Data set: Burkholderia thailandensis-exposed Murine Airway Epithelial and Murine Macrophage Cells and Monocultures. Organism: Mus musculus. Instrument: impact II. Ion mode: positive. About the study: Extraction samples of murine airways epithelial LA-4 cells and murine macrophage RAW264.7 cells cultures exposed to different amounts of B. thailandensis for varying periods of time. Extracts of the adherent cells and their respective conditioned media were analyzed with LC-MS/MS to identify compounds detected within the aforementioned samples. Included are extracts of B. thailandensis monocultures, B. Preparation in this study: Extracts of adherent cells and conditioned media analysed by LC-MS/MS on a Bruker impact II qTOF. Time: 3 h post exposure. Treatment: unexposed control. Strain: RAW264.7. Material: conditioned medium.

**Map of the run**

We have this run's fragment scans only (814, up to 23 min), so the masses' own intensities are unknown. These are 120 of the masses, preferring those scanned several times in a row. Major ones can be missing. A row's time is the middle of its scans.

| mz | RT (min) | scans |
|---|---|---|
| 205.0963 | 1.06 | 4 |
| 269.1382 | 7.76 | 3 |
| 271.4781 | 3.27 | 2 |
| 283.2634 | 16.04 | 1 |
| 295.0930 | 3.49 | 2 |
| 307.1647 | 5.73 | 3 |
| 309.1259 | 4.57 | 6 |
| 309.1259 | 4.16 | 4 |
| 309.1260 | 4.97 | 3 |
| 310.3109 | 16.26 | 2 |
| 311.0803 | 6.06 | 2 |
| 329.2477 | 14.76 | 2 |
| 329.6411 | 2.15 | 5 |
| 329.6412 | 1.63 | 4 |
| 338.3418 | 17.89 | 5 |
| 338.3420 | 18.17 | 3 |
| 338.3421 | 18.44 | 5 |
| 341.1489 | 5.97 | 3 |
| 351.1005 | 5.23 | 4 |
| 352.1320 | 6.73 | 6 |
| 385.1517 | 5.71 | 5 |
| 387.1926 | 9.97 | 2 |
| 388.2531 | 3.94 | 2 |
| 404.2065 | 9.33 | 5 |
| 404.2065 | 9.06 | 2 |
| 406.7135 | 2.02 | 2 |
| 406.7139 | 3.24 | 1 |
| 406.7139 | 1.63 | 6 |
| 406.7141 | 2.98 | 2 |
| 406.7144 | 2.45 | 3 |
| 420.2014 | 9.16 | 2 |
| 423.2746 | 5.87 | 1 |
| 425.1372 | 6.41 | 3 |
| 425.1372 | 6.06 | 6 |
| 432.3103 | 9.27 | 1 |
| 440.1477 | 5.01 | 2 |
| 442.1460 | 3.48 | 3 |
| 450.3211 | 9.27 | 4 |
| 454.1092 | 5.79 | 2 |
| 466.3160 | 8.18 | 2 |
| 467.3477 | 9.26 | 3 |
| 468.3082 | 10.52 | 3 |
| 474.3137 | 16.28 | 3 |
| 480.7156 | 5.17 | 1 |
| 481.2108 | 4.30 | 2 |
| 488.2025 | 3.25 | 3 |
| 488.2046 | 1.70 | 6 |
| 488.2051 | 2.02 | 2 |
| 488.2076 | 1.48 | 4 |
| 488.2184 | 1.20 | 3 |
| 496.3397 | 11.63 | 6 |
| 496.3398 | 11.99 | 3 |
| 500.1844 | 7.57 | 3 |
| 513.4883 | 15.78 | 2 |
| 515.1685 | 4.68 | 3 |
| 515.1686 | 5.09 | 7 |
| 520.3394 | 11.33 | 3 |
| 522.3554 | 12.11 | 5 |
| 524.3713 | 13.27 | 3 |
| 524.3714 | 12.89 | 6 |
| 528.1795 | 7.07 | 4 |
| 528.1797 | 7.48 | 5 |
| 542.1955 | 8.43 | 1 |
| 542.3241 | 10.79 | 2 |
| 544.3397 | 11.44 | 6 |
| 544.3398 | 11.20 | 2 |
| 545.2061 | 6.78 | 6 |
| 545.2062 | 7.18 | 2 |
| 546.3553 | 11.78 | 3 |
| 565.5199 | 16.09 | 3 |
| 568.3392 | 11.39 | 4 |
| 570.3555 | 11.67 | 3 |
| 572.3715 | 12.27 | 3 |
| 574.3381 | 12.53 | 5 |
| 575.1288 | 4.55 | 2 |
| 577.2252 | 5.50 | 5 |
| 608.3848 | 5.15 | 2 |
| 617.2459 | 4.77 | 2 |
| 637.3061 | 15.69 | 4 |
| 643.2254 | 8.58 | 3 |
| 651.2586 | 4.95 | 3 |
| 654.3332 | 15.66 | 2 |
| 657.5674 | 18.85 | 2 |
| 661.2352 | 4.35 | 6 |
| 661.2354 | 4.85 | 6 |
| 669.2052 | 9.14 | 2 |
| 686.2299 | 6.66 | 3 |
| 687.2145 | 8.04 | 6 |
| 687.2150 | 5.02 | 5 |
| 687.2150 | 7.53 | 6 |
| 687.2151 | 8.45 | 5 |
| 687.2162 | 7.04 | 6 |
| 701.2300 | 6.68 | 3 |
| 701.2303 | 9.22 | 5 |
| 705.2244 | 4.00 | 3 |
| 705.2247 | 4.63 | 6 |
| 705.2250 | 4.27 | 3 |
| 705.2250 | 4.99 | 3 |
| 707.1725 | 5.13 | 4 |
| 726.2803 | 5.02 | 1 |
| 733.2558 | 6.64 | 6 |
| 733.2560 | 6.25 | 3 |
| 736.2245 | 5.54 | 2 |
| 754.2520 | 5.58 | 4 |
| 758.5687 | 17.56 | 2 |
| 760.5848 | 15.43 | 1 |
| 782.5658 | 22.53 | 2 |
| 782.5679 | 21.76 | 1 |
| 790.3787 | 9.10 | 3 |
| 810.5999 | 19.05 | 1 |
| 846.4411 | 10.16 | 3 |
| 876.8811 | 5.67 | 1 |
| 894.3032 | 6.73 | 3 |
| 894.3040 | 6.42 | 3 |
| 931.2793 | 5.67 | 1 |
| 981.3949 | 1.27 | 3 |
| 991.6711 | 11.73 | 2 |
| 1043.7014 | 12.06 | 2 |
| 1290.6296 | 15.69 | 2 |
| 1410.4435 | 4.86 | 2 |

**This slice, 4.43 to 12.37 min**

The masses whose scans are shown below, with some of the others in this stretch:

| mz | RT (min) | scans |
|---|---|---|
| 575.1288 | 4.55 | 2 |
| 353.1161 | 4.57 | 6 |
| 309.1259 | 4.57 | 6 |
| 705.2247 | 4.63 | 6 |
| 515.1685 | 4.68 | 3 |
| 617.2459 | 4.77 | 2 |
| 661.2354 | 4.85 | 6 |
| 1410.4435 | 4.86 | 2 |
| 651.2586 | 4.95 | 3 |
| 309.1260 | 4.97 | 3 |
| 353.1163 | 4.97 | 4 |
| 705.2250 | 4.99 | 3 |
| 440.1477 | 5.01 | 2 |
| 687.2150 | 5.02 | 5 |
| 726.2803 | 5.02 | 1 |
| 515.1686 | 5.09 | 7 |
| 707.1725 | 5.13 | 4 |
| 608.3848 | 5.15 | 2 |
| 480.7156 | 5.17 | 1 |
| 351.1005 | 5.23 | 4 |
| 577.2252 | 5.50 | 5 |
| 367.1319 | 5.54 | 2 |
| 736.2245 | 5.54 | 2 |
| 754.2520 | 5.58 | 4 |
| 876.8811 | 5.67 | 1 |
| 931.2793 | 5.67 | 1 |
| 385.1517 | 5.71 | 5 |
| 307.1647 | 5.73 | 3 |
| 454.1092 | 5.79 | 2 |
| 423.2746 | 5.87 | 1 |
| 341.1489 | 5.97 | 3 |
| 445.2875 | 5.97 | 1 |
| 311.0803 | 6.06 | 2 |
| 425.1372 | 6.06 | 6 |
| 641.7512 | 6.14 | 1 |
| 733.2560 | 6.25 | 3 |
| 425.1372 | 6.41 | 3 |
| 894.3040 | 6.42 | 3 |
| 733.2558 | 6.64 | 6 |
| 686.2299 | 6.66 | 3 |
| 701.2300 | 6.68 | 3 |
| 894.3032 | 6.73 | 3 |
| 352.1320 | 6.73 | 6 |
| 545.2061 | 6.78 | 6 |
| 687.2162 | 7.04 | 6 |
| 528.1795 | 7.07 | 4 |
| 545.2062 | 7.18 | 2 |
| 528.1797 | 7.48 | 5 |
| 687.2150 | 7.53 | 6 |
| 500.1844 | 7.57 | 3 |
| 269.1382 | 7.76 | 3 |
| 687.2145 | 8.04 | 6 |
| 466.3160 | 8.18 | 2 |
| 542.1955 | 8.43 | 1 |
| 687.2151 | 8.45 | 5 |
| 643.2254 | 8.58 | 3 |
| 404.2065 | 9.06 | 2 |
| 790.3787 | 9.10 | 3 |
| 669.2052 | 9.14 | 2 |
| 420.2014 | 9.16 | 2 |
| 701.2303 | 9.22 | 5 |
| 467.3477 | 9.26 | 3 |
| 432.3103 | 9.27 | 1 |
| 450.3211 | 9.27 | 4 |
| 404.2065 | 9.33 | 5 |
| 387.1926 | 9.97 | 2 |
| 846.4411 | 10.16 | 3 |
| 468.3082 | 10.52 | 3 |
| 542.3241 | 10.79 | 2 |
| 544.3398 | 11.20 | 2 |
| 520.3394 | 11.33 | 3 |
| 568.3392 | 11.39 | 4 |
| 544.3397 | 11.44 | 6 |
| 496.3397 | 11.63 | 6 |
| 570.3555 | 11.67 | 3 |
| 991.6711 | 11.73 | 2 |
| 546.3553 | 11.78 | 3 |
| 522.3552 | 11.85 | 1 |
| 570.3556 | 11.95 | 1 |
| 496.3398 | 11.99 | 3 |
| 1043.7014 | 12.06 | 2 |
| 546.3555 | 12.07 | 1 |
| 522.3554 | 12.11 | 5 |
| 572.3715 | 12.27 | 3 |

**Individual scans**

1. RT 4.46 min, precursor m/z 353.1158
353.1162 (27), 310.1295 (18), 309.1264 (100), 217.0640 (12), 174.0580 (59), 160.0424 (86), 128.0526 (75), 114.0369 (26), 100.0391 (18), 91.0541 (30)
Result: [M+H]+ of C16H20N2O5S, probably Benzylpenicilloic acid, CC1(C)SC(C(NC(=O)Cc2ccccc2)C(=O)O)NC1C(=O)O. Likely class: Carboxylic acids and derivatives.
Peaks: 91.0541: C7H7+ benzyl/tropylium | 100.0391: C4H6NO2+ | 114.0369: C5H8NS+ | 128.0526: C6H10NS+ | 160.0424: C6H10NO2S+ (*C1NC(C(=O)O)C(C)(C)S1) | 174.0580: C7H12NO2S+ | 217.0640: C8H13N2O3S+ | 309.1264: C15H21N2O3S+ (CO2 lost) | 353.1162: C16H21N2O5S+ (precursor)
Possible structures for C16H20N2O5S [M+H]+ (probability): Benzylpenicilloic acid, CC1(C)SC(C(NC(=O)Cc2ccccc2)C(=O)O)NC1C(=O)O, p=70% | CC1(C)C(C(=O)O)N2C(=O)C(NC(=O)Cc3ccccc3)C2[SH]1O, p=7% | not listed, p=23%

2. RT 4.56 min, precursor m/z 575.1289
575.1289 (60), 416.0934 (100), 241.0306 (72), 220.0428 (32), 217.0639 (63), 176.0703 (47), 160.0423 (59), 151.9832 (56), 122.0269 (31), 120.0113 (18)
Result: [M+H]+ of C22H30N4O8S3; probably CC1(C)SC(C(NC(=O)Cc2ccccc2)C(=O)NC(CSSCC(N)C(=O)O)C(=O)O)NC1C(=O)O or a near isomer. Likely class: Carboxylic acids and derivatives.
Peaks: 120.0113: C3H6NO2S+ | 122.0269: C3H8NO2S+ | 160.0423: C6H10NO2S+ | 176.0703: C10H10NO2+ | 220.0428: C11H10NO2S+ | 575.1289: C22H31N4O8S3+ (precursor)

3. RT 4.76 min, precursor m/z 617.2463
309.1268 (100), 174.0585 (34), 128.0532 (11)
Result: The ion is C30H41N4O6S2+. Likely class: Carboxylic acids and derivatives.
Peaks: 128.0532: C6H10NS+ | 174.0585: C7H12NO2S+

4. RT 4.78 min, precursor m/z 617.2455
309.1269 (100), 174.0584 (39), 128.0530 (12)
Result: The ion is C30H41N4O6S2+. Likely class: Carboxylic acids and derivatives.
Peaks: 128.0530: C6H10NS+ | 174.0584: C7H12NO2S+

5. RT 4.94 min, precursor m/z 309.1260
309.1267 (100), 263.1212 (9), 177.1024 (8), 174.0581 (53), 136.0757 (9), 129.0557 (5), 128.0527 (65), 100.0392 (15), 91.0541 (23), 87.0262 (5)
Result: [M+H]+ of C15H20N2O3S, probably benzylpenilloic acid, CC1(C)SC(CNC(=O)Cc2ccccc2)NC1C(=O)O. Likely class: Carboxylic acids and derivatives.
Peaks: 87.0262: C4H7S+ | 91.0541: C7H7+ benzyl/tropylium | 100.0392: C4H6NO2+ | 128.0527: C6H10NS+ | 136.0757: C8H10NO+ (*NC(=O)Cc1ccccc1) | 174.0581: C7H12NO2S+ (*CC1NC(C(=O)O)C(C)(C)S1) | 177.1024: C10H13N2O+ | 263.1212: C14H19N2OS+ (CH2O2 lost) | 309.1267: C15H21N2O3S+ (precursor)
Possible structures for C15H20N2O3S [M+H]+ (probability): benzylpenilloic acid, CC1(C)SC(CNC(=O)Cc2ccccc2)NC1C(=O)O, p=79% | not listed, p=21%

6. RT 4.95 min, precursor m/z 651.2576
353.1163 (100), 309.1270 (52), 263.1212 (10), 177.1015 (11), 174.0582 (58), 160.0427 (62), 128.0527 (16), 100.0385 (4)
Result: Formula candidates: C31H43N2O11S+, score 0.14. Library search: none.

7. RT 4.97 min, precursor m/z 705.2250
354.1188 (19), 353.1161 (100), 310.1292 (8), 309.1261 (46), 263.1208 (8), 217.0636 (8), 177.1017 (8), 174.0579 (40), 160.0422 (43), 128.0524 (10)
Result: Best ion formula, uncertain: C32H41N4O10S2+.
Peaks: 128.0524: C6H10NS+ | 160.0422: C6H10NO2S+ | 174.0579: C7H12NO2S+ | 177.1017: C10H13N2O+ | 263.1208: C14H19N2OS+

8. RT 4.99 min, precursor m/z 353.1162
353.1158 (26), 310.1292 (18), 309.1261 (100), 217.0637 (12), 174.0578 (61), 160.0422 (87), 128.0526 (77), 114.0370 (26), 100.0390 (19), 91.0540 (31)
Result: [M+H]+ of C16H20N2O5S, probably Benzylpenicilloic acid, CC1(C)SC(C(NC(=O)Cc2ccccc2)C(=O)O)NC1C(=O)O. Likely class: Carboxylic acids and derivatives.
Peaks: 91.0540: C7H7+ benzyl/tropylium | 100.0390: C4H6NO2+ | 114.0370: C5H8NS+ | 128.0526: C6H10NS+ | 160.0422: C6H10NO2S+ (*C1NC(C(=O)O)C(C)(C)S1) | 174.0578: C7H12NO2S+ | 217.0637: C8H13N2O3S+ | 309.1261: C15H21N2O3S+ (CO2 lost) | 353.1158: C16H21N2O5S+ (precursor)
Possible structures for C16H20N2O5S [M+H]+ (probability): Benzylpenicilloic acid, CC1(C)SC(C(NC(=O)Cc2ccccc2)C(=O)O)NC1C(=O)O, p=70% | CC1(C)C(C(=O)O)N2C(=O)C(NC(=O)Cc3ccccc3)C2[SH]1O, p=7% | not listed, p=23%

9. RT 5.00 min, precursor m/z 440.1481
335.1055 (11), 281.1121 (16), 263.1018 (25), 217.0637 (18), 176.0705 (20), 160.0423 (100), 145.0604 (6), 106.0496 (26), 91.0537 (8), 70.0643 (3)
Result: Best ion formula, uncertain: C19H26N3O7S+. Likely class: Carboxylic acids and derivatives.
Peaks: 91.0537: C7H7+ | 106.0496: C3H8NO3+ | 145.0604: C5H9N2O3+ | 160.0423: C6H10NO2S+ | 176.0705: C10H10NO2+ | 263.1018: C13H15N2O4+ | 281.1121: C13H17N2O5+ | 335.1055: C16H19N2O4S+
Possible structures for C19H25N3O7S [M+H]+ (probability): CC1(C)SC(C(NC(=O)Cc2ccccc2)C(=O)NC(CO)C(=O)O)NC1C(=O)O (in silico), p=11% | CC1(C)SC(C(N=C(O)Cc2ccccc2)C(=O)OCC(N)C(=O)O)NC1C(=O)O, p=5% | not listed, p=84%

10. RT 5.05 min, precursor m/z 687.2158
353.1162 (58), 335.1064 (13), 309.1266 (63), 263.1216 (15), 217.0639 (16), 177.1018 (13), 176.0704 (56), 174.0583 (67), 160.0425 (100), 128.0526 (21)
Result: [M+H]+ of C32H38N4O9S2; a weak lead is CC1(C)SC(C(NC(=O)Cc2ccccc2)C(=O)N2C(C(NC(=O)Cc3ccccc3)C(=O)O)SC(C)(C)C2C(=O)O)NC1C(=O)O or something close to it.
Peaks: 128.0526: C6H10NS+ | 160.0425: C6H10NO2S+ | 174.0583: C7H12NO2S+ | 176.0704: C10H10NO2+ | 177.1018: C10H13N2O+ | 263.1216: C14H19N2OS+
Possible structures for C32H38N4O9S2 [M+H]+ (probability): CC1(C)SC(C(NC(=O)Cc2ccccc2)C(=O)N2C(C(NC(=O)Cc3ccccc3)C(=O)O)SC(C)(C)C2C(=O)O)NC1C(=O)O, p=41% | not listed, p=59%

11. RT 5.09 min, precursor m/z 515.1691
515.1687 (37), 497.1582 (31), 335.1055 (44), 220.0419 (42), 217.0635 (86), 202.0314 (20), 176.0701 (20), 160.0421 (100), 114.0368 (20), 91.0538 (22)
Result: Losses from the precursor: H2O to 497.1582, C6H12O6 to 335.1055. Formula candidates: C22H31N2O10S+, score 0.54. Top candidate: [M+H]+ of C22H30N2O10S. Assuming C22H31N2O10S+: fragments: 497.1582 C22H29N2O9S+, 335.1055 C16H19N2O4S+, 220.0419 C11H10NO2S+, 202.0314 C11H8NOS+, 176.0701 C10H10NO2+, 160.0421 C6H10NO2S+, 114.0368 C5H8NS+, 91.0538 C7H7+. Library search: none.

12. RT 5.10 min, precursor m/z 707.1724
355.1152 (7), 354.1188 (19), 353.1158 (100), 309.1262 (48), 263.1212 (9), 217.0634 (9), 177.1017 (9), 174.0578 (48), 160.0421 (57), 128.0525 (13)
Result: The ion is best explained as C24H40N2O18PS+.
Peaks: 128.0525: C6H10NS+ | 160.0421: C6H10NO2S+ | 174.0578: C7H12NO2S+ | 177.1017: C10H13N2O+ | 263.1212: C14H19N2OS+

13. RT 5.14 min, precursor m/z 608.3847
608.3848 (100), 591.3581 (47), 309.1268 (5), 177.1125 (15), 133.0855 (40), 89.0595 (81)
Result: [M+NH4]+ of C26H54O14, probably HO-PEG13-OH, OCCOCCOCCOCCOCCOCCOCCOCCOCCOCCOCCOCCOCCO. Likely class: Organooxygen compounds.
Peaks: 89.0595: C4H9O2+ (*CCOCCO) | 133.0855: C6H13O3+ (*CCOCCOCCO) | 177.1125: C8H17O4+ (*CCOCCOCCOCCO) | 591.3581: C26H55O14+ (NH3 lost) | 608.3848: C26H58NO14+ (precursor)
Possible structures for C26H54O14 [M+NH4]+ (probability): HO-PEG13-OH, OCCOCCOCCOCCOCCOCCOCCOCCOCCOCCOCCOCCOCCO, p=75% | not listed, p=25%

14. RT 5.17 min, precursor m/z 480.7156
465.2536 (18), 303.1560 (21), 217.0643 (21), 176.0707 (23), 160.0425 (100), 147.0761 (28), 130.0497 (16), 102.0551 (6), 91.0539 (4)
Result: Small ions: 147.0761 C5H11N2O3+, 130.0497 C5H8NO3+, 102.0551 C4H8NO2+. No formula scored well. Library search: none.

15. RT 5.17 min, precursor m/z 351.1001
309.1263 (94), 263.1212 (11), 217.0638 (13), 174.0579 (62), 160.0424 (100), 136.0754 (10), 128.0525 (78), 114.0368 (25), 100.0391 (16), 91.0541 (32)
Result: Ion C16H19N2O5S+, likely [M+H]+ of C16H18N2O5S; structure open.
Peaks: 91.0541: C7H7+ | 100.0391: C4H6NO2+ | 114.0368: C5H8NS+ | 128.0525: C6H10NS+ | 136.0754: C8H10NO+ | 160.0424: C6H10NO2S+ | 174.0579: C7H12NO2S+ | 217.0638: C8H13N2O3S+ | 263.1212: C14H19N2OS+ (C2O4 lost)

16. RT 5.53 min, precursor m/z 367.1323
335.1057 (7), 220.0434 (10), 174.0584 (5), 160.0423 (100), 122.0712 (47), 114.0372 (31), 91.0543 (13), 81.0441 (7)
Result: [M+H]+ of C17H22N2O5S; best candidate, uncertain: COC(=O)C(NC(=O)Cc1ccccc1)C1NC(C(=O)O)C(C)(C)S1. This scan alone may not settle the call.
Peaks: 81.0441: C4H5N2+ | 91.0543: C7H7+ | 114.0372: C5H8NS+ | 160.0423: C6H10NO2S+ | 174.0584: C7H12NO2S+ | 220.0434: C11H10NO2S+ | 335.1057: C16H19N2O4S+ (CH4O lost)
Possible structures for C17H22N2O5S [M+H]+ (probability): COC(=O)C(NC(=O)Cc1ccccc1)C1NC(C(=O)O)C(C)(C)S1, p=65% | not listed, p=35%

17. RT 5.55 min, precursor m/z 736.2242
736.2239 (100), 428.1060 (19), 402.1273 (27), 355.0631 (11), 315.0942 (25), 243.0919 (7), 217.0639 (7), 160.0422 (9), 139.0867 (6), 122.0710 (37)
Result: Small ions: 139.0867 C7H11N2O+, 122.0710 C6H8N3+. No formula scored well. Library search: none.

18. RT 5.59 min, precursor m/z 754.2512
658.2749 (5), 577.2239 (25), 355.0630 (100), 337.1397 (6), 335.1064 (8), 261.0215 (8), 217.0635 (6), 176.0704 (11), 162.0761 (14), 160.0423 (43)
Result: Formula candidates: C26H48N3O20S+, score 0.50; C30H48N3O15S2+, score 0.50. Assuming C26H48N3O20S+: assigned product ions: 337.1397 C16H21N2O6+, 261.0215 C13H9O4S+, 176.0704 C10H10NO2+, 162.0761 C6H12NO4+, 160.0423 C6H10NO2S+. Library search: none.

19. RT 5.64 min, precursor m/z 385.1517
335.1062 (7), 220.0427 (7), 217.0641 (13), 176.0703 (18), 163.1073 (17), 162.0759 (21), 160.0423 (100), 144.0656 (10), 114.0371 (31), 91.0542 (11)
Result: Small ions: 163.1073 C6H15N2O3+, 144.0656 C6H10NO3+, 91.0542 C7H7+. No formula scored well. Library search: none.

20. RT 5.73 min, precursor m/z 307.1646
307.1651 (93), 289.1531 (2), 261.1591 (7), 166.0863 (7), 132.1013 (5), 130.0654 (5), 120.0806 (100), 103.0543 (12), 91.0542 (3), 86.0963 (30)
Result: Ion C16H23N2O4+, likely [M+H]+ of C16H22N2O4; structure open. Likely class: Carboxylic acids and derivatives.
Peaks: 86.0963: C5H12N+ | 103.0543: C8H7+ | 120.0806: C8H10N+ | 130.0654: C9H8N+ | 132.1013: C6H14NO2+ | 166.0863: C9H12NO2+ | 261.1591: C15H21N2O2+ (CH2O2 lost) | 307.1651: C16H23N2O4+ (precursor)

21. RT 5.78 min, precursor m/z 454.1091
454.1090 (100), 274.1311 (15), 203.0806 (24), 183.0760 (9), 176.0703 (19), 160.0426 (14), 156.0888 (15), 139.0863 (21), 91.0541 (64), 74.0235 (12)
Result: Small ions: 91.0541 C7H7+, 74.0235 C2H4NO2+. Often a marker: 91.0541 (benzyl or tropylium); isomers are possible. Formula candidates: C19H24N3O6S2+, score 0.19. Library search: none.

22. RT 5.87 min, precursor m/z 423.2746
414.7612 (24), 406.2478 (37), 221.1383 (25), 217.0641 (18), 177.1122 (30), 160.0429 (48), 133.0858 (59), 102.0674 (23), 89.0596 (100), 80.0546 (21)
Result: Losses from the precursor: NH3 to 406.2478. Small ions: 89.0596 C4H9O2+. Often a marker: 89.0596 (polyethylene glycol unit); isomers are possible. No formula scored well. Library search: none.

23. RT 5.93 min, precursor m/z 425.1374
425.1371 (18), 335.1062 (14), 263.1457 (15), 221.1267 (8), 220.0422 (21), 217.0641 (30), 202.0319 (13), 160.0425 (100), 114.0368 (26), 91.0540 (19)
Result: [M+H]+ of C19H24N2O7S; a weak lead is Furbucillin, CC(C)CC(OC(=O)c1ccco1)C(=O)NC1C(=O)N2C1SC(C)(C)C2C(=O)O or something close to it. This scan alone may not settle the call.
Peaks: 91.0540: C7H7+ | 114.0368: C5H8NS+ | 160.0425: C6H10NO2S+ | 202.0319: C11H8NOS+ | 220.0422: C11H10NO2S+ | 263.1457: C16H23OS+ | 335.1062: C16H19N2O4S+ (C3H6O3 lost) | 425.1371: C19H25N2O7S+ (precursor)

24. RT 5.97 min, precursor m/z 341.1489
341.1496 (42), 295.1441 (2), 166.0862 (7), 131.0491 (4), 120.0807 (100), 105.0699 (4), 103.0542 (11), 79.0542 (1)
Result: Best ion formula, uncertain: C19H21N2O4+. Likely class: Carboxylic acids and derivatives.
Peaks: 103.0542: C8H7+ | 105.0699: C8H9+ | 120.0807: C8H10N+ | 131.0491: C9H7O+ | 166.0862: C9H12NO2+ | 341.1496: C19H21N2O4+ (precursor)

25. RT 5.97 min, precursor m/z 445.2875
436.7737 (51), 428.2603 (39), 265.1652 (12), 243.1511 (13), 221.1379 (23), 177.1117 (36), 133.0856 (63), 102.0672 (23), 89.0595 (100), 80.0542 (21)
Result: Losses from the precursor: NH3 to 428.2603. Small ions: 89.0595 C4H9O2+. Often a marker: 89.0595 (polyethylene glycol unit); isomers are possible. No formula scored well. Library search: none.

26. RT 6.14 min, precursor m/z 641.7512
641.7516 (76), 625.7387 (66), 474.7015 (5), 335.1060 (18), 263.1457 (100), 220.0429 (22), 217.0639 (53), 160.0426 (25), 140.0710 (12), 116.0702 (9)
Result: Small ions: 140.0710 C7H10NO2+, 116.0702 C5H10NO2+. No formula scored well. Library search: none.

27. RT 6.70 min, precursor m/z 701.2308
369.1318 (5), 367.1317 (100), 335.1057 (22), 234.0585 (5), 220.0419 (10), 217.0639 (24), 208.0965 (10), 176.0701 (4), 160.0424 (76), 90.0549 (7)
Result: The ion is best explained as C23H45N2O20S+.
Peaks: 90.0549: C3H8NO2+ | 160.0424: C6H10NO2S+ | 176.0701: C10H10NO2+ | 208.0965: C11H14NO3+ | 220.0419: C11H10NO2S+ | 234.0585: C12H12NO2S+ | 335.1057: C16H19N2O4S+ | 367.1317: C17H23N2O5S+

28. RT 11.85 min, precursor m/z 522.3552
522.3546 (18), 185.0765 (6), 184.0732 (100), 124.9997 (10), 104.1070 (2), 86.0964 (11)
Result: Fragments are those of a lysophosphatidylcholine. Mass fits LPC 18:1, C26H52NO7P, as [M+H]+.
Peaks: 86.0964: C5H12N+ | 124.9997: C2H6O4P+ | 184.0732: C5H15NO4P+ | 522.3546: C26H53NO7P+ (precursor)

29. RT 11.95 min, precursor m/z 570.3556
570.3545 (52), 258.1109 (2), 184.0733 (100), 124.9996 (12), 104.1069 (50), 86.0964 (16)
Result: Lipid: LPC 22:5 (C30H52NO7P, [M+H]+).
Peaks: 86.0964: C5H12N+ | 104.1069: C5H14NO+ | 124.9996: C2H6O4P+ | 184.0733: C5H15NO4P+ | 570.3545: C30H53NO7P+ (precursor)

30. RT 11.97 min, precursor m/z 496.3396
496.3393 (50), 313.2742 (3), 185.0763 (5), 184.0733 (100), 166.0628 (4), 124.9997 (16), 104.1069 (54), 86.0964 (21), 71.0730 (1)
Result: lysophosphatidylcholine; LPC 16:0; C24H50NO7P; [M+H]+.
Peaks: 86.0964: C5H12N+ | 104.1069: C5H14NO+ | 124.9997: C2H6O4P+ | 184.0733: C5H15NO4P+ | 496.3393: C24H51NO7P+ (precursor)

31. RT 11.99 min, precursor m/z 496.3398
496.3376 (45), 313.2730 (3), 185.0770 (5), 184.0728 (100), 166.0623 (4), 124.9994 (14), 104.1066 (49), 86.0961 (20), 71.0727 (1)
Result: [M+H]+ of LPC 16:0, C24H50NO7P (rule-based lipid annotation).
Peaks: 86.0961: C5H12N+ | 104.1066: C5H14NO+ | 124.9994: C2H6O4P+ | 166.0623: C5H13NO3P+ | 184.0728: C5H15NO4P+ | 496.3376: C24H51NO7P+ (precursor)

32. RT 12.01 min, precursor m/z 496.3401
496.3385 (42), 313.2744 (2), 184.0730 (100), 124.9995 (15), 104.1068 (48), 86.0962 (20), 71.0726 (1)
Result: Lipid: LPC 16:0 (C24H50NO7P, [M+H]+).
Peaks: 86.0962: C5H12N+ | 104.1068: C5H14NO+ | 124.9995: C2H6O4P+ | 184.0730: C5H15NO4P+ | 496.3385: C24H51NO7P+ (precursor)

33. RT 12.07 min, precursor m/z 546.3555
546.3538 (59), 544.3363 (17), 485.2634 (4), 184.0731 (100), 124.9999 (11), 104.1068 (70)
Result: lysophosphatidylcholine; LPC 20:3; C28H52NO7P; [M+H]+. Double-bond position and branching are not determined.
Peaks: 104.1068: C5H14NO+ | 124.9999: C2H6O4P+ | 184.0731: C5H15NO4P+ | 546.3538: C28H53NO7P+ (precursor)

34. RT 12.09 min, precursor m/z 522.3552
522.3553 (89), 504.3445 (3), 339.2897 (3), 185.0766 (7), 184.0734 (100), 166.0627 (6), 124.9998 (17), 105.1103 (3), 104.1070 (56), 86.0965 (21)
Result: Lipid: LPC 18:1 (C26H52NO7P, [M+H]+).
Peaks: 86.0965: C5H12N+ | 104.1070: C5H14NO+ | 124.9998: C2H6O4P+ | 166.0627: C5H13NO3P+ | 184.0734: C5H15NO4P+ | 522.3553: C26H53NO7P+ (precursor)

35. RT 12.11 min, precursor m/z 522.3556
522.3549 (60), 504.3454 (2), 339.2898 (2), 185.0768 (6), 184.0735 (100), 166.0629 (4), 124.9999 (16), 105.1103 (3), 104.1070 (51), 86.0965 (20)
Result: Fragments are those of a lysophosphatidylcholine. Mass fits LPC 18:1, C26H52NO7P, as [M+H]+. Double-bond position and branching are not determined.
Peaks: 86.0965: C5H12N+ | 104.1070: C5H14NO+ | 124.9999: C2H6O4P+ | 166.0629: C5H13NO3P+ | 184.0735: C5H15NO4P+ | 522.3549: C26H53NO7P+ (precursor)

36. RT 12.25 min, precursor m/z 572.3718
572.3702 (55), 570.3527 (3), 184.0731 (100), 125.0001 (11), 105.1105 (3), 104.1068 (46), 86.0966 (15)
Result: Fragments are those of a lysophosphatidylcholine. Mass fits LPC 22:4, C30H54NO7P, as [M+H]+.
Peaks: 86.0966: C5H12N+ | 104.1068: C5H14NO+ | 125.0001: C2H6O4P+ | 184.0731: C5H15NO4P+ | 572.3702: C30H55NO7P+ (precursor)

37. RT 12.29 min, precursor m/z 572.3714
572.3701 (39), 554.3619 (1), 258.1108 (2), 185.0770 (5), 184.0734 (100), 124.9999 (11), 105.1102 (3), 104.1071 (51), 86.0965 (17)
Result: Level 3: LPC 22:4 | C30H54NO7P | [M+H]+. Double-bond position and branching are not determined.
Peaks: 86.0965: C5H12N+ | 104.1071: C5H14NO+ | 124.9999: C2H6O4P+ | 184.0734: C5H15NO4P+ | 572.3701: C30H55NO7P+ (precursor)

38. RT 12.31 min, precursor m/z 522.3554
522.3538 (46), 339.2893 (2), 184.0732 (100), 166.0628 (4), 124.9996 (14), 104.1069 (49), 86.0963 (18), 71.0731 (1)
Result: Lipid: LPC 18:1 (C26H52NO7P, [M+H]+).
Peaks: 86.0963: C5H12N+ | 104.1069: C5H14NO+ | 124.9996: C2H6O4P+ | 166.0628: C5H13NO3P+ | 184.0732: C5H15NO4P+ | 522.3538: C26H53NO7P+ (precursor)

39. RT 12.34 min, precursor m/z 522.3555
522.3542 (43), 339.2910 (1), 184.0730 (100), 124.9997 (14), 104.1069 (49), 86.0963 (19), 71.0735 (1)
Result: Fragments are those of a lysophosphatidylcholine. Mass fits LPC 18:1, C26H52NO7P, as [M+H]+. The chain is known only by its carbons and double bonds.
Peaks: 86.0963: C5H12N+ | 104.1069: C5H14NO+ | 124.9997: C2H6O4P+ | 184.0730: C5H15NO4P+ | 522.3542: C26H53NO7P+ (precursor)

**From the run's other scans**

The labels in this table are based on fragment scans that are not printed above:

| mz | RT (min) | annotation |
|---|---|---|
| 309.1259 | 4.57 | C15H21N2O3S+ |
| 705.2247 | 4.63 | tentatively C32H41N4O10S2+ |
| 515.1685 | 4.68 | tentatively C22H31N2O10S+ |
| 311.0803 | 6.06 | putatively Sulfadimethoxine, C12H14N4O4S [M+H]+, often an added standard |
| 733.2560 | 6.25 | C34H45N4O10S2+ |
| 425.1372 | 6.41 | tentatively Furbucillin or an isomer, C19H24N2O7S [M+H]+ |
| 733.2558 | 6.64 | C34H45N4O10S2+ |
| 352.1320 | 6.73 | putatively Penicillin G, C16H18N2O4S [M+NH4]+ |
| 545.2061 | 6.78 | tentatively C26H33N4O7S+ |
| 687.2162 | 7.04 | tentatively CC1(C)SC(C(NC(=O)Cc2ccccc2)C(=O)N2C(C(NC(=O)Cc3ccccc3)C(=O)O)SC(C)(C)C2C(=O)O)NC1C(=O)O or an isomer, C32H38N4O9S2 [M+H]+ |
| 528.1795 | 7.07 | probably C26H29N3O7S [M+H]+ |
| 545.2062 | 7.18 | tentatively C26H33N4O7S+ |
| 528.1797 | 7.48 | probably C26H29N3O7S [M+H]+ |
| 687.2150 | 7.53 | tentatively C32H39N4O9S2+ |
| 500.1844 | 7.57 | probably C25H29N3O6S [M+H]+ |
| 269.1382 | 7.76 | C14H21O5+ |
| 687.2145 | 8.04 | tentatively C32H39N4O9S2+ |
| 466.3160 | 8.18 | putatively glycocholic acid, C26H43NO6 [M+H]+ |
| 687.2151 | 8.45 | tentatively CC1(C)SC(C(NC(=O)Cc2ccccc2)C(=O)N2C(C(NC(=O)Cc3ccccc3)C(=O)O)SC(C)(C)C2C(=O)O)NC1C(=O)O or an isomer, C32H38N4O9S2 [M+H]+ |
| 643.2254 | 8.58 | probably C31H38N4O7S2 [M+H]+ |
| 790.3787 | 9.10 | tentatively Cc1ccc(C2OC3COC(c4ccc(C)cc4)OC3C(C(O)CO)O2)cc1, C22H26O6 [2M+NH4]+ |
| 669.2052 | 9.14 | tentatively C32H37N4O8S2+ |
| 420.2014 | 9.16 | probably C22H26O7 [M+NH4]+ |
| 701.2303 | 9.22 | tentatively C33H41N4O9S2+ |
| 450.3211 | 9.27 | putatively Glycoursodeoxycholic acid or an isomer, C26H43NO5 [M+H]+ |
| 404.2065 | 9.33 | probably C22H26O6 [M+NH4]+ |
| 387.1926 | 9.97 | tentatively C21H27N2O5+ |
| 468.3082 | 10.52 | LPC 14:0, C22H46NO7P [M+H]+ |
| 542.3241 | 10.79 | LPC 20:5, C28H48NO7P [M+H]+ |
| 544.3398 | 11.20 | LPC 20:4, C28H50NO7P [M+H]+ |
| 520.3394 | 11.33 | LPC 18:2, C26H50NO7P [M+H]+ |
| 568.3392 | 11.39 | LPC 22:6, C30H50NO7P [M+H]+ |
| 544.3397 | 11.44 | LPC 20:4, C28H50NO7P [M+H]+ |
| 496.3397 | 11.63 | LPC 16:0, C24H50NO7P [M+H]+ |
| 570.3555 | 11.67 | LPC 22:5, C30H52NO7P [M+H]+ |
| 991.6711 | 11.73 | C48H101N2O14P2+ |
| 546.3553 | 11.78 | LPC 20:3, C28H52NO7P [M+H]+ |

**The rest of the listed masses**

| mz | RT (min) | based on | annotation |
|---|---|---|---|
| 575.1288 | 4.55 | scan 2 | likely CC1(C)SC(C(NC(=O)Cc2ccccc2)C(=O)NC(CSSCC(N)C(=O)O)C(=O)O)NC1C(=O)O or an isomer, C22H30N4O8S3 [M+H]+ |
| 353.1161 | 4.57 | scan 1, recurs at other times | likely Benzylpenicilloic acid, C16H20N2O5S [M+H]+ (perhaps background, or a peak's tail) |
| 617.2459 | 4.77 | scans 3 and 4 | C30H41N4O6S2+ |
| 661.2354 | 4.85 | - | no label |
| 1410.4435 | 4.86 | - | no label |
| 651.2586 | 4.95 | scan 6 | no label |
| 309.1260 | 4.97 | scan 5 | likely benzylpenilloic acid, C15H20N2O3S [M+H]+ |
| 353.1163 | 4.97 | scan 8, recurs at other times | likely Benzylpenicilloic acid, C16H20N2O5S [M+H]+ (perhaps background, or a peak's tail) |
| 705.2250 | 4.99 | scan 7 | tentatively C32H41N4O10S2+ |
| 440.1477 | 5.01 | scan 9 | tentatively C19H26N3O7S+ |
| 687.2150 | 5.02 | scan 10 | tentatively CC1(C)SC(C(NC(=O)Cc2ccccc2)C(=O)N2C(C(NC(=O)Cc3ccccc3)C(=O)O)SC(C)(C)C2C(=O)O)NC1C(=O)O or an isomer, C32H38N4O9S2 [M+H]+ |
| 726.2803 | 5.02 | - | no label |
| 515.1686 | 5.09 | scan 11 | no label |
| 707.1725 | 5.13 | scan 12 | C24H40N2O18PS+ |
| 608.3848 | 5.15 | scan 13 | likely HO-PEG13-OH, C26H54O14 [M+NH4]+, usually a lab contaminant |
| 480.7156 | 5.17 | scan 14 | no label |
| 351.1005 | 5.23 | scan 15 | probably C16H18N2O5S [M+H]+ |
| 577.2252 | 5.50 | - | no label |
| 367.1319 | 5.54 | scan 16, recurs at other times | tentatively COC(=O)C(NC(=O)Cc1ccccc1)C1NC(C(=O)O)C(C)(C)S1, C17H22N2O5S [M+H]+ (perhaps background, or a peak's tail) |
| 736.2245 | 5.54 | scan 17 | no label |
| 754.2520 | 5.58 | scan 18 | no label |
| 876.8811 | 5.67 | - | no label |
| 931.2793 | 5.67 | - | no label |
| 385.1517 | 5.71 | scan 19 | no label |
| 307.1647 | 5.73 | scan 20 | probably C16H22N2O4 [M+H]+ |
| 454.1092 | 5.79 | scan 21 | no label |
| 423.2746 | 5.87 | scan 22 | no label |
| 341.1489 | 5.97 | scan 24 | tentatively C19H21N2O4+ |
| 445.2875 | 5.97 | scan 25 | no label |
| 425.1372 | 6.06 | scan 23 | tentatively Furbucillin or an isomer, C19H24N2O7S [M+H]+ |
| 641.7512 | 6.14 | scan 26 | no label |
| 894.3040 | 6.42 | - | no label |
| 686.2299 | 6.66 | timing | probably [2M+NH4]+ of the molecule that gives 352.1320 (putatively Penicillin G) |
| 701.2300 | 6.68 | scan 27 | C23H45N2O20S+ |
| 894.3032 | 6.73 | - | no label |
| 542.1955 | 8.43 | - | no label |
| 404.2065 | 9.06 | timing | probably [M+NH4]+ of the molecule that gives 790.3787 (C22H26O6) |
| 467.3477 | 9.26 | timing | probably [M+NH4]+ of the molecule that gives 450.3211 (putatively Glycoursodeoxycholic acid or an isomer) |
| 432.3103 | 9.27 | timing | probably [M+H-H2O]+ of the molecule that gives 450.3211 (putatively Glycoursodeoxycholic acid or an isomer) |
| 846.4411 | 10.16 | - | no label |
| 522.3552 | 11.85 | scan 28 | LPC 18:1, C26H52NO7P [M+H]+ |
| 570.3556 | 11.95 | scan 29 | LPC 22:5, C30H52NO7P [M+H]+ |
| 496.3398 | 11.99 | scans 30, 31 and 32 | LPC 16:0, C24H50NO7P [M+H]+ |
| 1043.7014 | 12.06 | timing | probably [2M+H]+ of the molecule that gives 522.3554 (LPC 18:1) |
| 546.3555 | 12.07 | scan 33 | LPC 20:3, C28H52NO7P [M+H]+ |
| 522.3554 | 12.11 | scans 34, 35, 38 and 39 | LPC 18:1, C26H52NO7P [M+H]+ |
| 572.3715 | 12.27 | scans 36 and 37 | LPC 22:4, C30H54NO7P [M+H]+ |

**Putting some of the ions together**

- At 6.73 min, 2 masses probably come from one molecule, putatively Penicillin G (C16H18N2O4S): 352.1320 [M+NH4]+ and 686.2299 [2M+NH4]+.
- At 9.10 min, 2 masses probably come from one molecule, tentatively Cc1ccc(C2OC3COC(c4ccc(C)cc4)OC3C(C(O)CO)O2)cc1 (C22H26O6): 790.3787 [2M+NH4]+ and 404.2065 [M+NH4]+.
- At 9.27 min, 3 masses probably come from one molecule, putatively Glycoursodeoxycholic acid or an isomer (C26H43NO5): 450.3211 [M+H]+, 467.3477 [M+NH4]+ and 432.3103 [M+H-H2O]+.
- At 12.11 min, 2 masses probably come from one molecule, LPC 18:1 (C26H52NO7P): 522.3554 [M+H]+ and 1043.7014 [2M+H]+.